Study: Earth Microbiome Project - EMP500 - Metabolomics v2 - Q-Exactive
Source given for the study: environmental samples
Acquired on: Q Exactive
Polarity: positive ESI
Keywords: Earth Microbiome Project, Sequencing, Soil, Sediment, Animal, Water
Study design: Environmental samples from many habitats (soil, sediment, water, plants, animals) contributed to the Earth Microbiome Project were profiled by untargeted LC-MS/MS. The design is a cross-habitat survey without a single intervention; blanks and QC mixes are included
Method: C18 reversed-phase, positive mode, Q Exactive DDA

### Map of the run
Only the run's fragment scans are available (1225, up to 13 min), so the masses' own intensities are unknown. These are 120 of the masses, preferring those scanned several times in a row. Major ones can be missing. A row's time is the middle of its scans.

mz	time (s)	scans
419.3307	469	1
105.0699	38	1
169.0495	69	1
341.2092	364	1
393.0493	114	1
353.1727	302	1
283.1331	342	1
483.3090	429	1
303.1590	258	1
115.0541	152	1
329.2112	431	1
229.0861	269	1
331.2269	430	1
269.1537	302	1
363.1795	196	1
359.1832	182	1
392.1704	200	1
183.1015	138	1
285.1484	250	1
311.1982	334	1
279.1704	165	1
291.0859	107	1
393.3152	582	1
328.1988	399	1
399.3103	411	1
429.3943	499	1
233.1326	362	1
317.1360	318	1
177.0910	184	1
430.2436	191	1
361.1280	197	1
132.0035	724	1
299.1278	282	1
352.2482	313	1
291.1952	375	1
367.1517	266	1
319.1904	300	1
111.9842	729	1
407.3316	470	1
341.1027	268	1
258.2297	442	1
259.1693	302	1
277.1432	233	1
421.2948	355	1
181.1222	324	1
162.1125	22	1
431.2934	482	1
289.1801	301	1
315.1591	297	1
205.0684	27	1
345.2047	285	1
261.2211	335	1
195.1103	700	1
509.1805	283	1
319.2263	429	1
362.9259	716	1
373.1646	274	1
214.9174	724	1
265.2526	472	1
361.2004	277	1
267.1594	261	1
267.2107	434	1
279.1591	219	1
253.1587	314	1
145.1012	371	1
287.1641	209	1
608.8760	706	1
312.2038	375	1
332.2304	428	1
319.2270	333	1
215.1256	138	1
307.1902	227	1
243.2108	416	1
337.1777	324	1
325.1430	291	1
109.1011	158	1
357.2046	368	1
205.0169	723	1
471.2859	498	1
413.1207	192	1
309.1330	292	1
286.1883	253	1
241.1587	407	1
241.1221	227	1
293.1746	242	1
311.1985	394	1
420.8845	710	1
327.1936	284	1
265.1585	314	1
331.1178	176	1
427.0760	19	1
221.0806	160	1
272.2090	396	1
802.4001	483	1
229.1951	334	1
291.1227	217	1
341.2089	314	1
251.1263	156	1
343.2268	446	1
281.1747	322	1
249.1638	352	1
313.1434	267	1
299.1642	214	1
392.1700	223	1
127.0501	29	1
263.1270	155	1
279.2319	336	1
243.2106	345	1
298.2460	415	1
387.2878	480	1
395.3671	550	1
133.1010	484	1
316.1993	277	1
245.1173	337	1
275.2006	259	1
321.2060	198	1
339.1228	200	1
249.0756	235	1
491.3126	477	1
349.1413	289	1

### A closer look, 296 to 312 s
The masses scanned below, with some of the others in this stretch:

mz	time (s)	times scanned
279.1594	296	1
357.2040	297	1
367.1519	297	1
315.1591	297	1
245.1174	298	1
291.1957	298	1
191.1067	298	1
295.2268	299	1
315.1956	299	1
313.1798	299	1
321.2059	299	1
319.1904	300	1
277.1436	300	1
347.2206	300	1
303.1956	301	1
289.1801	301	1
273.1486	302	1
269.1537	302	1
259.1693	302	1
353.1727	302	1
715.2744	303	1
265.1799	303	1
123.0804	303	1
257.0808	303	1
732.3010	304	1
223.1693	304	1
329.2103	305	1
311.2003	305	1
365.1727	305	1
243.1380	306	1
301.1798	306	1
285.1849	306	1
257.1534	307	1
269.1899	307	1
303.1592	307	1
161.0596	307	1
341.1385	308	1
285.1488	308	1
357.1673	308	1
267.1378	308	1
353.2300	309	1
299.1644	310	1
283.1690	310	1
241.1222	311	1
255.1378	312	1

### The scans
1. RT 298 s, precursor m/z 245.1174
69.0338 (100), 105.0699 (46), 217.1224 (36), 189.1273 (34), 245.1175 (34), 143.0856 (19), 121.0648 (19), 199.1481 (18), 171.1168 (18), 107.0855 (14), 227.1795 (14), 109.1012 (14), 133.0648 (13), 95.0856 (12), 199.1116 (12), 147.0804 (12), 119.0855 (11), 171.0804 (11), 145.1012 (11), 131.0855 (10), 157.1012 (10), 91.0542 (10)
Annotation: Composition C15H17O3+; not identified further.
Annotated peaks: m/z 69.0338 C4H5O+; m/z 91.0542 C7H7+; m/z 95.0856 C7H11+; m/z 105.0699 C8H9+; m/z 107.0855 C8H11+; m/z 109.1012 C8H13+; m/z 119.0855 C9H11+; m/z 121.0648 C8H9O+; m/z 133.0648 C9H9O+; m/z 143.0856 C11H11+; m/z 147.0804 C10H11O+ (loss of C5H6O2); m/z 157.1012 C12H13+ (loss of C3H4O3); m/z 171.0804 C12H11O+ (loss of C3H6O2); m/z 171.1168 C13H15+ (loss of C2H2O3); m/z 189.1273 C13H17O+ (loss of C2O2); m/z 199.1116 C14H15O+ (loss of CH2O2); m/z 217.1224 C14H17O2+ (loss of CO); m/z 245.1175 C15H17O3+ precursor

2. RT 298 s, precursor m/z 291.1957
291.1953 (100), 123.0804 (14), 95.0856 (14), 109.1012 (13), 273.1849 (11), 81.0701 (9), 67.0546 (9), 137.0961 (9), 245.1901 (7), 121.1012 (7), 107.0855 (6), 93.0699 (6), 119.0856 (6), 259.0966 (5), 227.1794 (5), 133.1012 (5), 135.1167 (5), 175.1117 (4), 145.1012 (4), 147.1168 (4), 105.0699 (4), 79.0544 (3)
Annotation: Composition C18H27O3+; not identified further.
Annotated peaks: m/z 67.0546 C5H7+; m/z 79.0544 C6H7+; m/z 81.0701 C6H9+; m/z 93.0699 C7H9+; m/z 95.0856 C7H11+; m/z 105.0699 C8H9+; m/z 107.0855 C8H11+; m/z 109.1012 C8H13+; m/z 119.0856 C9H11+; m/z 123.0804 C8H11O+; m/z 135.1167 C10H15+; m/z 137.0961 C9H13O+; m/z 175.1117 C12H15O+; m/z 227.1794 C17H23+ (loss of CH2O2 + H2O); m/z 245.1901 C17H25O+ (loss of CH2O2); m/z 273.1849 C18H25O2+ (loss of H2O); m/z 291.1953 C18H27O3+ precursor

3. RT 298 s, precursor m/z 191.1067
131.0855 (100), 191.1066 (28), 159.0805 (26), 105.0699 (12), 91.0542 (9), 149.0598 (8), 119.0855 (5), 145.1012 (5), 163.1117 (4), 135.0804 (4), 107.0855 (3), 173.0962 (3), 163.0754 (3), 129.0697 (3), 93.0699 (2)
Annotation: Composition C12H15O2+; not identified further.
Annotated peaks: m/z 91.0542 C7H7+; m/z 105.0699 C8H9+ (loss of C4H6O2); m/z 119.0855 C9H11+ (loss of C3H4O2); m/z 149.0598 C9H9O2+ (loss of C3H6); m/z 159.0805 C11H11O+ (loss of CH4O); m/z 163.1117 C11H15O+ (loss of CO); m/z 191.1066 C12H15O2+ precursor

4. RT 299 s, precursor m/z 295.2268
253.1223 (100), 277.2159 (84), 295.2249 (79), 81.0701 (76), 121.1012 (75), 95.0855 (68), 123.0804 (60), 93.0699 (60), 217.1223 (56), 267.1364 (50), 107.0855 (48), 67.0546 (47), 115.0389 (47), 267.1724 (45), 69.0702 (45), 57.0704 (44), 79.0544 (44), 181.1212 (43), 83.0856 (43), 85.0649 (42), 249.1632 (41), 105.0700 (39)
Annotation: Composition C18H31O3+; not identified further.
Annotated peaks: m/z 57.0704 C4H9+; m/z 67.0546 C5H7+; m/z 69.0702 C5H9+; m/z 79.0544 C6H7+; m/z 81.0701 C6H9+; m/z 83.0856 C6H11+; m/z 85.0649 C5H9O+; m/z 93.0699 C7H9+; m/z 95.0855 C7H11+; m/z 105.0700 C8H9+; m/z 107.0855 C8H11+; m/z 115.0389 C5H7O3+; m/z 123.0804 C8H11O+; m/z 277.2159 C18H29O2+ (loss of H2O); m/z 295.2249 C18H31O3+ precursor

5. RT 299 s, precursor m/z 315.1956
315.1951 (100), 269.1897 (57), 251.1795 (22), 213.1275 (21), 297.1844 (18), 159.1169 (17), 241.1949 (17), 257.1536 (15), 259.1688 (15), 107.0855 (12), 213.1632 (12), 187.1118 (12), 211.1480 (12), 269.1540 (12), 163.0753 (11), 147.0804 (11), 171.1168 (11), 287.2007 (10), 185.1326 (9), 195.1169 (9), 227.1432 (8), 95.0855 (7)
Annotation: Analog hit: 7-hydroxy-1,4a-dimethyl-9-oxo-7-propan-2-yl-2,3,4,4b,5,6,10,10a-octahydrophenanthrene-1-carboxylic acid | CC(C)C1(O)C=C2C(=O)CC3C(C)(C(=O)O)CCCC3(C)C2CC1 | [M+H-H2O]+ | delta -2.0157 | -H2. Ion formula C20H27O3+. The scaffold is a hypothesis.
Annotated peaks: m/z 95.0855 C7H11+; m/z 107.0855 C8H11+; m/z 147.0804 C10H11O+; m/z 171.1168 C13H15+; m/z 185.1326 C14H17+; m/z 187.1118 C13H15O+; m/z 195.1169 C15H15+; m/z 211.1480 C16H19+; m/z 213.1275 C15H17O+; m/z 213.1632 C16H21+; m/z 227.1432 C16H19O+ (loss of C4H8O2); m/z 241.1949 C18H25+ (loss of C2H2O3); m/z 251.1795 C19H23+ (loss of CH2O2 + H2O); m/z 269.1540 C18H21O2+ (loss of C2H6O); m/z 269.1897 C19H25O+ (loss of CH2O2); m/z 297.1844 C20H25O2+ (loss of H2O); m/z 315.1951 C20H27O3+ precursor

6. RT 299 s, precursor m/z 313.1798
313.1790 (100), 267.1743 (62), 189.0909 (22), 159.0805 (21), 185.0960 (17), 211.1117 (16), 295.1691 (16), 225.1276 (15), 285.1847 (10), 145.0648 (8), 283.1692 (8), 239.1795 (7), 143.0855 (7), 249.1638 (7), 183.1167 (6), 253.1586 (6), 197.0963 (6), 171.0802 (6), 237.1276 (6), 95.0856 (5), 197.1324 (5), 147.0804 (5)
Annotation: Composition C20H25O3+; not identified further.
Annotated peaks: m/z 95.0856 C7H11+; m/z 143.0855 C11H11+; m/z 145.0648 C10H9O+; m/z 147.0804 C10H11O+; m/z 159.0805 C11H11O+; m/z 171.0802 C12H11O+; m/z 183.1167 C14H15+; m/z 185.0960 C13H13O+; m/z 189.0909 C12H13O2+; m/z 197.0963 C14H13O+; m/z 197.1324 C15H17+; m/z 211.1117 C15H15O+; m/z 225.1276 C16H17O+ (loss of C4H8O2); m/z 237.1276 C17H17O+ (loss of C3H8O2); m/z 239.1795 C18H23+ (loss of C2H2O3); m/z 249.1638 C19H21+ (loss of CH2O2 + H2O); m/z 253.1586 C18H21O+ (loss of C2H4O2); m/z 267.1743 C19H23O+ (loss of CH2O2); m/z 283.1692 C19H23O2+ (loss of CH2O); m/z 285.1847 C19H25O2+ (loss of CO); m/z 295.1691 C20H23O2+ (loss of H2O); m/z 313.1790 C20H25O3+ precursor

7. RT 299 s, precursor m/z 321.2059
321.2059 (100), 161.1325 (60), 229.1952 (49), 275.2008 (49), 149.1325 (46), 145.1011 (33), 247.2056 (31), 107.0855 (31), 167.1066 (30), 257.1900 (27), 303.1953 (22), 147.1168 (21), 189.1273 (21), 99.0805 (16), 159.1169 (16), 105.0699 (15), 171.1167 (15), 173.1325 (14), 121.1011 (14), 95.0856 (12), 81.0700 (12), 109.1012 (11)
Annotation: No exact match. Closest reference: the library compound, C=C1CCC2C(C)(C(=O)O)CCCC2(C)C1CCC(=CCO)CO ([M+H-H2O]+ 319.2268), shifted by +1.9793 (+O -CH2). Ion formula C19H29O4+. The link is tentative.
Annotated peaks: m/z 81.0700 C6H9+; m/z 95.0856 C7H11+; m/z 105.0699 C8H9+; m/z 107.0855 C8H11+; m/z 109.1012 C8H13+; m/z 149.1325 C11H17+; m/z 161.1325 C12H17+; m/z 167.1066 C10H15O2+; m/z 171.1167 C13H15+; m/z 173.1325 C13H17+; m/z 189.1273 C13H17O+; m/z 229.1952 C17H25+ (loss of C2H4O4); m/z 257.1900 C18H25O+ (loss of CH2O2 + H2O); m/z 275.2008 C18H27O2+ (loss of CH2O2); m/z 303.1953 C19H27O3+ (loss of H2O); m/z 321.2059 C19H29O4+ precursor

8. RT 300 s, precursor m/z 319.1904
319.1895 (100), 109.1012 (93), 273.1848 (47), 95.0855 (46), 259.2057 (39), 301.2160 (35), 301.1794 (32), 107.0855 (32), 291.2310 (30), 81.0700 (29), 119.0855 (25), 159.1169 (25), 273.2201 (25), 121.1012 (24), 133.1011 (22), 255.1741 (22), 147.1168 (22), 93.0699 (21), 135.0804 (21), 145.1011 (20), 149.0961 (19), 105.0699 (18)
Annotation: Composition C19H27O4+; not identified further.
Annotated peaks: m/z 81.0700 C6H9+; m/z 93.0699 C7H9+; m/z 95.0855 C7H11+; m/z 105.0699 C8H9+; m/z 107.0855 C8H11+; m/z 109.1012 C8H13+; m/z 119.0855 C9H11+; m/z 135.0804 C9H11O+; m/z 149.0961 C10H13O+; m/z 255.1741 C18H23O+ (loss of CH2O2 + H2O); m/z 273.1848 C18H25O2+ (loss of CH2O2); m/z 301.1794 C19H25O3+ (loss of H2O); m/z 319.1895 C19H27O4+ precursor

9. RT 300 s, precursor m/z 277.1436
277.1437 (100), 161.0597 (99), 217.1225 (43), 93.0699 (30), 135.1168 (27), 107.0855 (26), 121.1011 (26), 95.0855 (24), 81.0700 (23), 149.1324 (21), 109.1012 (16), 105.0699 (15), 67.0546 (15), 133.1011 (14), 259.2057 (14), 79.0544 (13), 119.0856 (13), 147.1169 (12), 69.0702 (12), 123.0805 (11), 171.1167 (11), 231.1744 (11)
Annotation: Best ion formula, uncertain: C16H21O4+.
Annotated peaks: m/z 67.0546 C5H7+; m/z 69.0702 C5H9+; m/z 79.0544 C6H7+; m/z 81.0700 C6H9+; m/z 93.0699 C7H9+; m/z 95.0855 C7H11+; m/z 105.0699 C8H9+; m/z 107.0855 C8H11+; m/z 109.1012 C8H13+; m/z 119.0856 C9H11+; m/z 123.0805 C8H11O+; m/z 135.1168 C10H15+; m/z 149.1324 C11H17+; m/z 161.0597 C10H9O2+; m/z 171.1167 C13H15+; m/z 217.1225 C14H17O2+ (loss of C2H4O2); m/z 277.1437 C16H21O4+ precursor

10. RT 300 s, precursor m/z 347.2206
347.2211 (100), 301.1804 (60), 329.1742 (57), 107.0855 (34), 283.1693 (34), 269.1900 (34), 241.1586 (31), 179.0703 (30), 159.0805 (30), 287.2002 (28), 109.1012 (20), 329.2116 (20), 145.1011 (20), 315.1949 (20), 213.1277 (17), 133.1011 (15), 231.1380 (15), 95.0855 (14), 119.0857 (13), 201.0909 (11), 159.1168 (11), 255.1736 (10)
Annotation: Neutral losses: CH4O to 315.1949, C2H4O2 to 287.2002. Small ions: 119.0857 C9H11+, 109.1012 C8H13+, 107.0855 C8H11+, 95.0855 C7H11+.

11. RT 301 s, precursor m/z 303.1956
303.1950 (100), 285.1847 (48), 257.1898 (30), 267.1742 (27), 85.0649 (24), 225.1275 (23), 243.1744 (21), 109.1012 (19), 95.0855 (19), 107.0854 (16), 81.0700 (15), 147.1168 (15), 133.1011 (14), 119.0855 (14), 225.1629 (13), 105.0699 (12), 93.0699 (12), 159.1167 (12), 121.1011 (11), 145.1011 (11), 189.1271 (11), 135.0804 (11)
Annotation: Composition C19H27O3+; not identified further.
Annotated peaks: m/z 81.0700 C6H9+; m/z 85.0649 C5H9O+; m/z 93.0699 C7H9+; m/z 95.0855 C7H11+; m/z 105.0699 C8H9+; m/z 107.0854 C8H11+; m/z 109.1012 C8H13+; m/z 119.0855 C9H11+; m/z 135.0804 C9H11O+; m/z 189.1271 C13H17O+; m/z 225.1275 C16H17O+; m/z 225.1629 C17H21+ (loss of C2H6O3); m/z 243.1744 C17H23O+ (loss of C2H4O2); m/z 257.1898 C18H25O+ (loss of CH2O2); m/z 267.1742 C19H23O+ (loss of 2 H2O); m/z 285.1847 C19H25O2+ (loss of H2O); m/z 303.1950 C19H27O3+ precursor

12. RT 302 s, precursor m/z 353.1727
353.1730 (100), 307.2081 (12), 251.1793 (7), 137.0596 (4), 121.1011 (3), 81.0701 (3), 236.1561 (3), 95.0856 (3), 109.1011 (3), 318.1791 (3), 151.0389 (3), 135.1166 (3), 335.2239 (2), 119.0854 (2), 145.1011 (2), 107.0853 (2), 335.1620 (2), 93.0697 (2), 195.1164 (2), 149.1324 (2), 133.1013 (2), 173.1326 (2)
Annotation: Best ion formula, uncertain: C20H26NaO4+. This ion alone may not settle the call.
Annotated peaks: m/z 81.0701 C6H9+; m/z 93.0697 C7H9+; m/z 95.0856 C7H11+; m/z 107.0853 C8H11+; m/z 109.1011 C8H13+; m/z 119.0854 C9H11+; m/z 135.1166 C10H15+; m/z 137.0596 C8H9O2+; m/z 149.1324 C11H17+; m/z 151.0389 C8H7O3+; m/z 173.1326 C13H17+; m/z 195.1164 C15H15+; m/z 236.1561 C18H20+•; m/z 251.1793 C19H23+; m/z 335.1620 C20H24NaO3+ (loss of H2O); m/z 353.1730 C20H26NaO4+ precursor

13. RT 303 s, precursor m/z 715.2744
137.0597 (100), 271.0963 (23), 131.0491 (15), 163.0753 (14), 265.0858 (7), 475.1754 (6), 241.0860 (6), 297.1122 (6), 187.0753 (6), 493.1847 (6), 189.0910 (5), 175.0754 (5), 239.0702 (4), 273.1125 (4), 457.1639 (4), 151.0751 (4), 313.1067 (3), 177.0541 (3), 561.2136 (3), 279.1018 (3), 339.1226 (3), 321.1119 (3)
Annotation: Ion C40H43O12+, likely [M+H]+ of C40H42O12; structure open.
Annotated peaks: m/z 131.0491 C9H7O+; m/z 137.0597 C8H9O2+; m/z 163.0753 C10H11O2+; m/z 175.0754 C11H11O2+; m/z 187.0753 C12H11O2+; m/z 189.0910 C12H13O2+; m/z 239.0702 C15H11O3+; m/z 241.0860 C15H13O3+; m/z 265.0858 C17H13O3+; m/z 271.0963 C16H15O4+; m/z 297.1122 C18H17O4+; m/z 475.1754 C28H27O7+; m/z 493.1847 C28H29O8+
Chance of each structure for C40H42O12 [M+H]+: COc1cc(C2OCC3C(c4cc(OC)c(O)c(-c5cc(C6OCC7C(c8ccc(O)c(OC)c8)OCC67)cc(OC)c5O)c4)OCC23)ccc1O: 10%; COc1cc(CC2COC(=O)C2Cc2cc(OC)c(O)c(-c3cc(CC4COC(=O)C4Cc4ccc(O)c(OC)c4)cc(OC)c3O)c2)ccc1O (in silico): 3%; not listed: 87%

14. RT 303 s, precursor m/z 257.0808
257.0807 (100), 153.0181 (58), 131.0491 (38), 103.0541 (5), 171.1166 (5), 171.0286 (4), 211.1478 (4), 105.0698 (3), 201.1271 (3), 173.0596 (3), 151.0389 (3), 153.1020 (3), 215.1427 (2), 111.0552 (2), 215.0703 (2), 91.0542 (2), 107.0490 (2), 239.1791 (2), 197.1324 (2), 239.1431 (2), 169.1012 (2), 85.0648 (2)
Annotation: [M+H]+ of C15H12O4. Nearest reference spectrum Pinocembrin, C1(=O)CC(c2ccccc2)Oc2cc(O)cc(O)c21; the fit is partial, so an isomer is as likely. Class: Flavonoids.
Annotated peaks: m/z 103.0541 C8H7+; m/z 107.0490 C7H7O+; m/z 131.0491 C9H7O+; m/z 151.0389 C8H7O3+; m/z 153.0181 C7H5O4+; m/z 173.0596 C11H9O2+ (loss of C4H4O2); m/z 215.0703 C13H11O3+ (loss of C2H2O); m/z 257.0807 C15H13O4+ precursor

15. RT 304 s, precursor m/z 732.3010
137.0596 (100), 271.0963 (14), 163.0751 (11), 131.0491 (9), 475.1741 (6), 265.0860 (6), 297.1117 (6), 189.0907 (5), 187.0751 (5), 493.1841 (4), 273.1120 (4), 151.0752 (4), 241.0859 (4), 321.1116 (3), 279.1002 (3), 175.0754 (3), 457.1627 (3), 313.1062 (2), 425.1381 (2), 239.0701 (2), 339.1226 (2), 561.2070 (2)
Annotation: Comes out with scan 13, and the two masses fit one molecule, C40H42O12, as [M+H]+ there and [M+NH4]+ here. So this ion is probably C40H46NO12+.
Annotated peaks: m/z 131.0491 C9H7O+; m/z 137.0596 C8H9O2+; m/z 151.0752 C9H11O2+; m/z 163.0751 C10H11O2+; m/z 187.0751 C12H11O2+; m/z 189.0907 C12H13O2+; m/z 265.0860 C17H13O3+; m/z 271.0963 C16H15O4+; m/z 273.1120 C16H17O4+; m/z 297.1117 C18H17O4+; m/z 475.1741 C28H27O7+; m/z 493.1841 C28H29O8+

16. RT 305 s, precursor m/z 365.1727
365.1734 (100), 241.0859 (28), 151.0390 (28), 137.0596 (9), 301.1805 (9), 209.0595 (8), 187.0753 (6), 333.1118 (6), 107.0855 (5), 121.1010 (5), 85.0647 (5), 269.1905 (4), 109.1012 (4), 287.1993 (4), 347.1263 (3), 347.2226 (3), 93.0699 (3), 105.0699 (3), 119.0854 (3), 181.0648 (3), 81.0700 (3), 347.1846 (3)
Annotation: Best ion formula, uncertain: C21H26NaO4+. This ion alone may not settle the call.
Annotated peaks: m/z 81.0700 C6H9+; m/z 85.0647 C5H9O+; m/z 93.0699 C7H9+; m/z 105.0699 C8H9+; m/z 107.0855 C8H11+; m/z 109.1012 C8H13+; m/z 119.0854 C9H11+; m/z 137.0596 C8H9O2+; m/z 151.0390 C8H7O3+; m/z 181.0648 C13H9O+; m/z 187.0753 C12H11O2+; m/z 209.0595 C14H9O2+; m/z 241.0859 C15H13O3+; m/z 269.1905 C19H25O+ (loss of C2HNaO3); m/z 301.1805 C19H25O3+ (loss of C2HNaO); m/z 365.1734 C21H26NaO4+ precursor

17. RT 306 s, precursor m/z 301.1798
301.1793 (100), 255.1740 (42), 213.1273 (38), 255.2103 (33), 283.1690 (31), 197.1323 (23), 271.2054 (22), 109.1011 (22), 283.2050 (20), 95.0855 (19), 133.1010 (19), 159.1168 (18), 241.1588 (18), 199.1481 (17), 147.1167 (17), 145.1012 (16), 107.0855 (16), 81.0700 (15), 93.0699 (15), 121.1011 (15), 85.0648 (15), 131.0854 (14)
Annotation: Composition C19H25O3+; not identified further.
Annotated peaks: m/z 81.0700 C6H9+; m/z 85.0648 C5H9O+; m/z 93.0699 C7H9+; m/z 95.0855 C7H11+; m/z 107.0855 C8H11+; m/z 109.1011 C8H13+; m/z 197.1323 C15H17+; m/z 199.1481 C15H19+; m/z 213.1273 C15H17O+ (loss of C4H8O2); m/z 241.1588 C17H21O+ (loss of C2H4O2); m/z 255.1740 C18H23O+ (loss of CH2O2); m/z 283.1690 C19H23O2+ (loss of H2O); m/z 301.1793 C19H25O3+ precursor

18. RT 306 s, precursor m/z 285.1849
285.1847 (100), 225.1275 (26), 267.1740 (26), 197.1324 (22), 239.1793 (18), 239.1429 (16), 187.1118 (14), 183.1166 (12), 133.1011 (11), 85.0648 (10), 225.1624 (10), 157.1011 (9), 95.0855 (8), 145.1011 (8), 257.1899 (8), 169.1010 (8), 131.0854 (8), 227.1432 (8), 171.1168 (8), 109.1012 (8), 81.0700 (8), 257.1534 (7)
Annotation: Composition C19H25O2+; not identified further.
Annotated peaks: m/z 81.0700 C6H9+; m/z 85.0648 C5H9O+; m/z 95.0855 C7H11+; m/z 109.1012 C8H13+; m/z 157.1011 C12H13+; m/z 169.1010 C13H13+; m/z 171.1168 C13H15+; m/z 183.1166 C14H15+; m/z 187.1118 C13H15O+ (loss of C6H10O); m/z 197.1324 C15H17+ (loss of C4H8O2); m/z 225.1275 C16H17O+ (loss of C3H8O); m/z 227.1432 C16H19O+ (loss of C3H6O); m/z 239.1429 C17H19O+ (loss of C2H6O); m/z 239.1793 C18H23+ (loss of CH2O2); m/z 257.1534 C17H21O2+ (loss of C2H4); m/z 257.1899 C18H25O+ (loss of CO); m/z 267.1740 C19H23O+ (loss of H2O); m/z 285.1847 C19H25O2+ precursor

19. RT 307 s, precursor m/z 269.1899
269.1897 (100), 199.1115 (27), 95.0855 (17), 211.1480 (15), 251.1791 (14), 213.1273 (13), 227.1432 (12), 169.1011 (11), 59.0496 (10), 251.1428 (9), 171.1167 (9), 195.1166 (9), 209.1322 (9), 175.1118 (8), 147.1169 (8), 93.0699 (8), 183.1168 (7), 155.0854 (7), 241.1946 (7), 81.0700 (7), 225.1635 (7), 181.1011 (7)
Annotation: Composition C19H25O+; not identified further.
Annotated peaks: m/z 59.0496 C3H7O+; m/z 81.0700 C6H9+; m/z 93.0699 C7H9+; m/z 95.0855 C7H11+; m/z 155.0854 C12H11+; m/z 169.1011 C13H13+; m/z 171.1167 C13H15+ (loss of C6H10O); m/z 175.1118 C12H15O+ (loss of C7H10); m/z 181.1011 C14H13+ (loss of C5H12O); m/z 183.1168 C14H15+ (loss of C5H10O); m/z 195.1166 C15H15+ (loss of C4H10O); m/z 199.1115 C14H15O+ (loss of C5H10); m/z 209.1322 C16H17+ (loss of C3H8O); m/z 211.1480 C16H19+ (loss of C3H6O); m/z 213.1273 C15H17O+ (loss of C4H8); m/z 225.1635 C17H21+ (loss of C2H4O); m/z 227.1432 C16H19O+ (loss of C3H6); m/z 241.1946 C18H25+ (loss of CO); m/z 251.1791 C19H23+ (loss of H2O); m/z 269.1897 C19H25O+ precursor

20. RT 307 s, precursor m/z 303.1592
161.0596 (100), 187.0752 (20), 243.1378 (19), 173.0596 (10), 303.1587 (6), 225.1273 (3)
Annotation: Composition C18H23O4+; not identified further.
Annotated peaks: m/z 161.0596 C10H9O2+; m/z 173.0596 C11H9O2+; m/z 187.0752 C12H11O2+; m/z 243.1378 C16H19O2+ (loss of C2H4O2); m/z 303.1587 C18H23O4+ precursor

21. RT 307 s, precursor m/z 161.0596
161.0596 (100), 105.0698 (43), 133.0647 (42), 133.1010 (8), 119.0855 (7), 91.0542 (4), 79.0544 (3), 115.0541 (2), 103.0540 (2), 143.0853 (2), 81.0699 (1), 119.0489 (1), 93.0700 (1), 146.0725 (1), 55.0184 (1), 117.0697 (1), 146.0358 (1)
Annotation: Composition C10H9O2+; not identified further.
Annotated peaks: m/z 79.0544 C6H7+ (loss of C4H2O2); m/z 91.0542 C7H7+ (loss of C3H2O2); m/z 103.0540 C8H7+ (loss of C2H2O2); m/z 105.0698 C8H9+ (loss of C2O2); m/z 115.0541 C9H7+ (loss of CH2O2); m/z 133.0647 C9H9O+ (loss of CO); m/z 161.0596 C10H9O2+ precursor

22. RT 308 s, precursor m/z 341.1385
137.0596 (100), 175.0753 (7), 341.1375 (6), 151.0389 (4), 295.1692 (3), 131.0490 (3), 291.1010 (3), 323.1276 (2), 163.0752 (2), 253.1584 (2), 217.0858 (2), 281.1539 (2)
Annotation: Composition C20H21O5+; not identified further.
Annotated peaks: m/z 137.0596 C8H9O2+; m/z 175.0753 C11H11O2+; m/z 341.1375 C20H21O5+ precursor

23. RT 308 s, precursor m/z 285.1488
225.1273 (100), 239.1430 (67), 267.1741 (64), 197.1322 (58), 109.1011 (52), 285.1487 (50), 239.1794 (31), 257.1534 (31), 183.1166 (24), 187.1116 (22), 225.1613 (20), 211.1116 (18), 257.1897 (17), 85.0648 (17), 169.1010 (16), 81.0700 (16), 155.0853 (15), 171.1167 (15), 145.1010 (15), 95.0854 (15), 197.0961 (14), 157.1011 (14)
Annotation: Composition C18H21O3+; not identified further.
Annotated peaks: m/z 81.0700 C6H9+; m/z 85.0648 C5H9O+; m/z 95.0854 C7H11+; m/z 109.1011 C8H13+; m/z 155.0853 C12H11+; m/z 157.1011 C12H13+; m/z 169.1010 C13H13+; m/z 171.1167 C13H15+; m/z 183.1166 C14H15+; m/z 187.1116 C13H15O+ (loss of C5H6O2); m/z 197.0961 C14H13O+ (loss of C4H8O2); m/z 197.1322 C15H17+ (loss of C3H4O3); m/z 211.1116 C15H15O+ (loss of C3H6O2); m/z 225.1273 C16H17O+ (loss of C2H4O2); m/z 239.1430 C17H19O+ (loss of CH2O2); m/z 257.1534 C17H21O2+ (loss of CO); m/z 285.1487 C18H21O3+ precursor

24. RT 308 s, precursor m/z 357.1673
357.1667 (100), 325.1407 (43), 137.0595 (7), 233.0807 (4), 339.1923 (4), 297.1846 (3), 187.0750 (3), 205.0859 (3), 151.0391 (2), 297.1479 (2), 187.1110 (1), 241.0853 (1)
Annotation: Ion C19H26NaO5+, likely [M+Na]+ of C19H26O5; structure open.
Annotated peaks: m/z 137.0595 C8H9O2+; m/z 151.0391 C8H7O3+; m/z 187.0750 C12H11O2+; m/z 205.0859 C12H13O3+; m/z 233.0807 C13H13O4+; m/z 325.1407 C18H22NaO4+ (loss of CH4O); m/z 357.1667 C19H26NaO5+ precursor

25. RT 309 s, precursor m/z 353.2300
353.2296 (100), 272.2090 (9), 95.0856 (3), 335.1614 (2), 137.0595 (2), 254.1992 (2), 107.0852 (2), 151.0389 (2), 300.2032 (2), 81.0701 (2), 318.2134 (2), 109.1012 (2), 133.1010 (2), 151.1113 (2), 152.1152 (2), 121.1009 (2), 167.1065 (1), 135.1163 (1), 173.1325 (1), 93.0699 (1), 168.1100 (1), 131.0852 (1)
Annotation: Best ion formula, uncertain: C18H34NaO5+. This scan alone may not settle the call.

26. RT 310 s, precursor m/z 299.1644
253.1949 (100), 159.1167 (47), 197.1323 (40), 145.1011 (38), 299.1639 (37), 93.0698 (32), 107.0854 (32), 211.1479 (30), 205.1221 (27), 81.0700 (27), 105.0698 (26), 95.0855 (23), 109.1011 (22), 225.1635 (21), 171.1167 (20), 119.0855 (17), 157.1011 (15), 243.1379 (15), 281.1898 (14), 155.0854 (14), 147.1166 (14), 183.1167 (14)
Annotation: Composition C19H23O3+; not identified further.
Annotated peaks: m/z 81.0700 C6H9+; m/z 93.0698 C7H9+; m/z 95.0855 C7H11+; m/z 105.0698 C8H9+; m/z 107.0854 C8H11+; m/z 109.1011 C8H13+; m/z 119.0855 C9H11+; m/z 155.0854 C12H11+; m/z 157.1011 C12H13+; m/z 171.1167 C13H15+; m/z 183.1167 C14H15+; m/z 197.1323 C15H17+; m/z 205.1221 C13H17O2+ (loss of C6H6O); m/z 211.1479 C16H19+ (loss of C3H4O3); m/z 225.1635 C17H21+ (loss of C2H2O3); m/z 243.1379 C16H19O2+ (loss of C3H4O); m/z 299.1639 C19H23O3+ precursor

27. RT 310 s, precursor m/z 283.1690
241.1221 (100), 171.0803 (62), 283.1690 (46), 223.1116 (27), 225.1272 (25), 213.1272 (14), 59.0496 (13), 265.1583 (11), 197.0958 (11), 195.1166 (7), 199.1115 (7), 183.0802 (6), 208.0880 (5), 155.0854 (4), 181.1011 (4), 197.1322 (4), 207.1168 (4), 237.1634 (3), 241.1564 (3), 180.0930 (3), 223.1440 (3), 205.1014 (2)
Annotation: Composition C19H23O2+; not identified further.
Annotated peaks: m/z 59.0496 C3H7O+; m/z 155.0854 C12H11+; m/z 171.0803 C12H11O+; m/z 181.1011 C14H13+; m/z 183.0802 C13H11O+; m/z 195.1166 C15H15+ (loss of C4H8O2); m/z 197.0958 C14H13O+ (loss of C5H10O); m/z 197.1322 C15H17+ (loss of C4H6O2); m/z 199.1115 C14H15O+ (loss of C5H8O); m/z 213.1272 C15H17O+ (loss of C4H6O); m/z 223.1116 C16H15O+ (loss of C3H8O); m/z 225.1272 C16H17O+ (loss of C3H6O); m/z 241.1221 C16H17O2+ (loss of C3H6); m/z 265.1583 C19H21O+ (loss of H2O); m/z 283.1690 C19H23O2+ precursor

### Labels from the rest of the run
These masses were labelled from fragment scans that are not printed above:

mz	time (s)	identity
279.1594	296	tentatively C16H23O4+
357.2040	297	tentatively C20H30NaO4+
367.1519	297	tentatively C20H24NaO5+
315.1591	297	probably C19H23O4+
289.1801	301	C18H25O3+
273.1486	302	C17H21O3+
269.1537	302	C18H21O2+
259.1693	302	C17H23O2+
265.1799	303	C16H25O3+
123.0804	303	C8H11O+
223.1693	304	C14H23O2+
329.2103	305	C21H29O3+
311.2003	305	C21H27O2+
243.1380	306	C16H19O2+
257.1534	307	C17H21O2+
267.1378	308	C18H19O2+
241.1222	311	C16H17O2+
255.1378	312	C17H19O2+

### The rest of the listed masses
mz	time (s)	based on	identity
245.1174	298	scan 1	C15H17O3+
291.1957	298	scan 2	C18H27O3+
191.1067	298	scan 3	C12H15O2+
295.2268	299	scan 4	C18H31O3+
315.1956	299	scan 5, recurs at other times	C20H27O3+ (perhaps background, or a peak's tail)
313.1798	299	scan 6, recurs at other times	C20H25O3+ (perhaps background, or a peak's tail)
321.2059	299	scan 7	C19H29O4+
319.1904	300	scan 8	C19H27O4+
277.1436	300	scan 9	tentatively C16H21O4+
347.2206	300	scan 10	not assigned
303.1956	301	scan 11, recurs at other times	C19H27O3+ (perhaps background, or a peak's tail)
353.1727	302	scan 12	tentatively C20H26NaO4+
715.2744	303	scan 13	probably C40H42O12 [M+H]+
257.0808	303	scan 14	tentatively Pinocembrin or an isomer, C15H12O4 [M+H]+
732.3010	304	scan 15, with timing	probably [M+NH4]+ of the molecule that gives 715.2744 (C40H42O12)
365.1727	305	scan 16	tentatively C21H26NaO4+
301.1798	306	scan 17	C19H25O3+
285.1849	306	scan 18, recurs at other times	C19H25O2+ (perhaps background, or a peak's tail)
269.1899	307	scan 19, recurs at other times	C19H25O+ (perhaps background, or a peak's tail)
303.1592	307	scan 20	C18H23O4+
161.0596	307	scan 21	C10H9O2+
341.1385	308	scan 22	C20H21O5+
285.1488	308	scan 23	C18H21O3+
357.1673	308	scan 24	probably C19H26O5 [M+Na]+
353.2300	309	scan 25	tentatively C18H34NaO5+
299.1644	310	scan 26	C19H23O3+
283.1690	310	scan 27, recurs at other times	C19H23O2+ (perhaps background, or a peak's tail)

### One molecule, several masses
- At 303 s, 2 masses probably come from one molecule, C40H42O12: 715.2744 [M+H]+ and 732.3010 [M+NH4]+.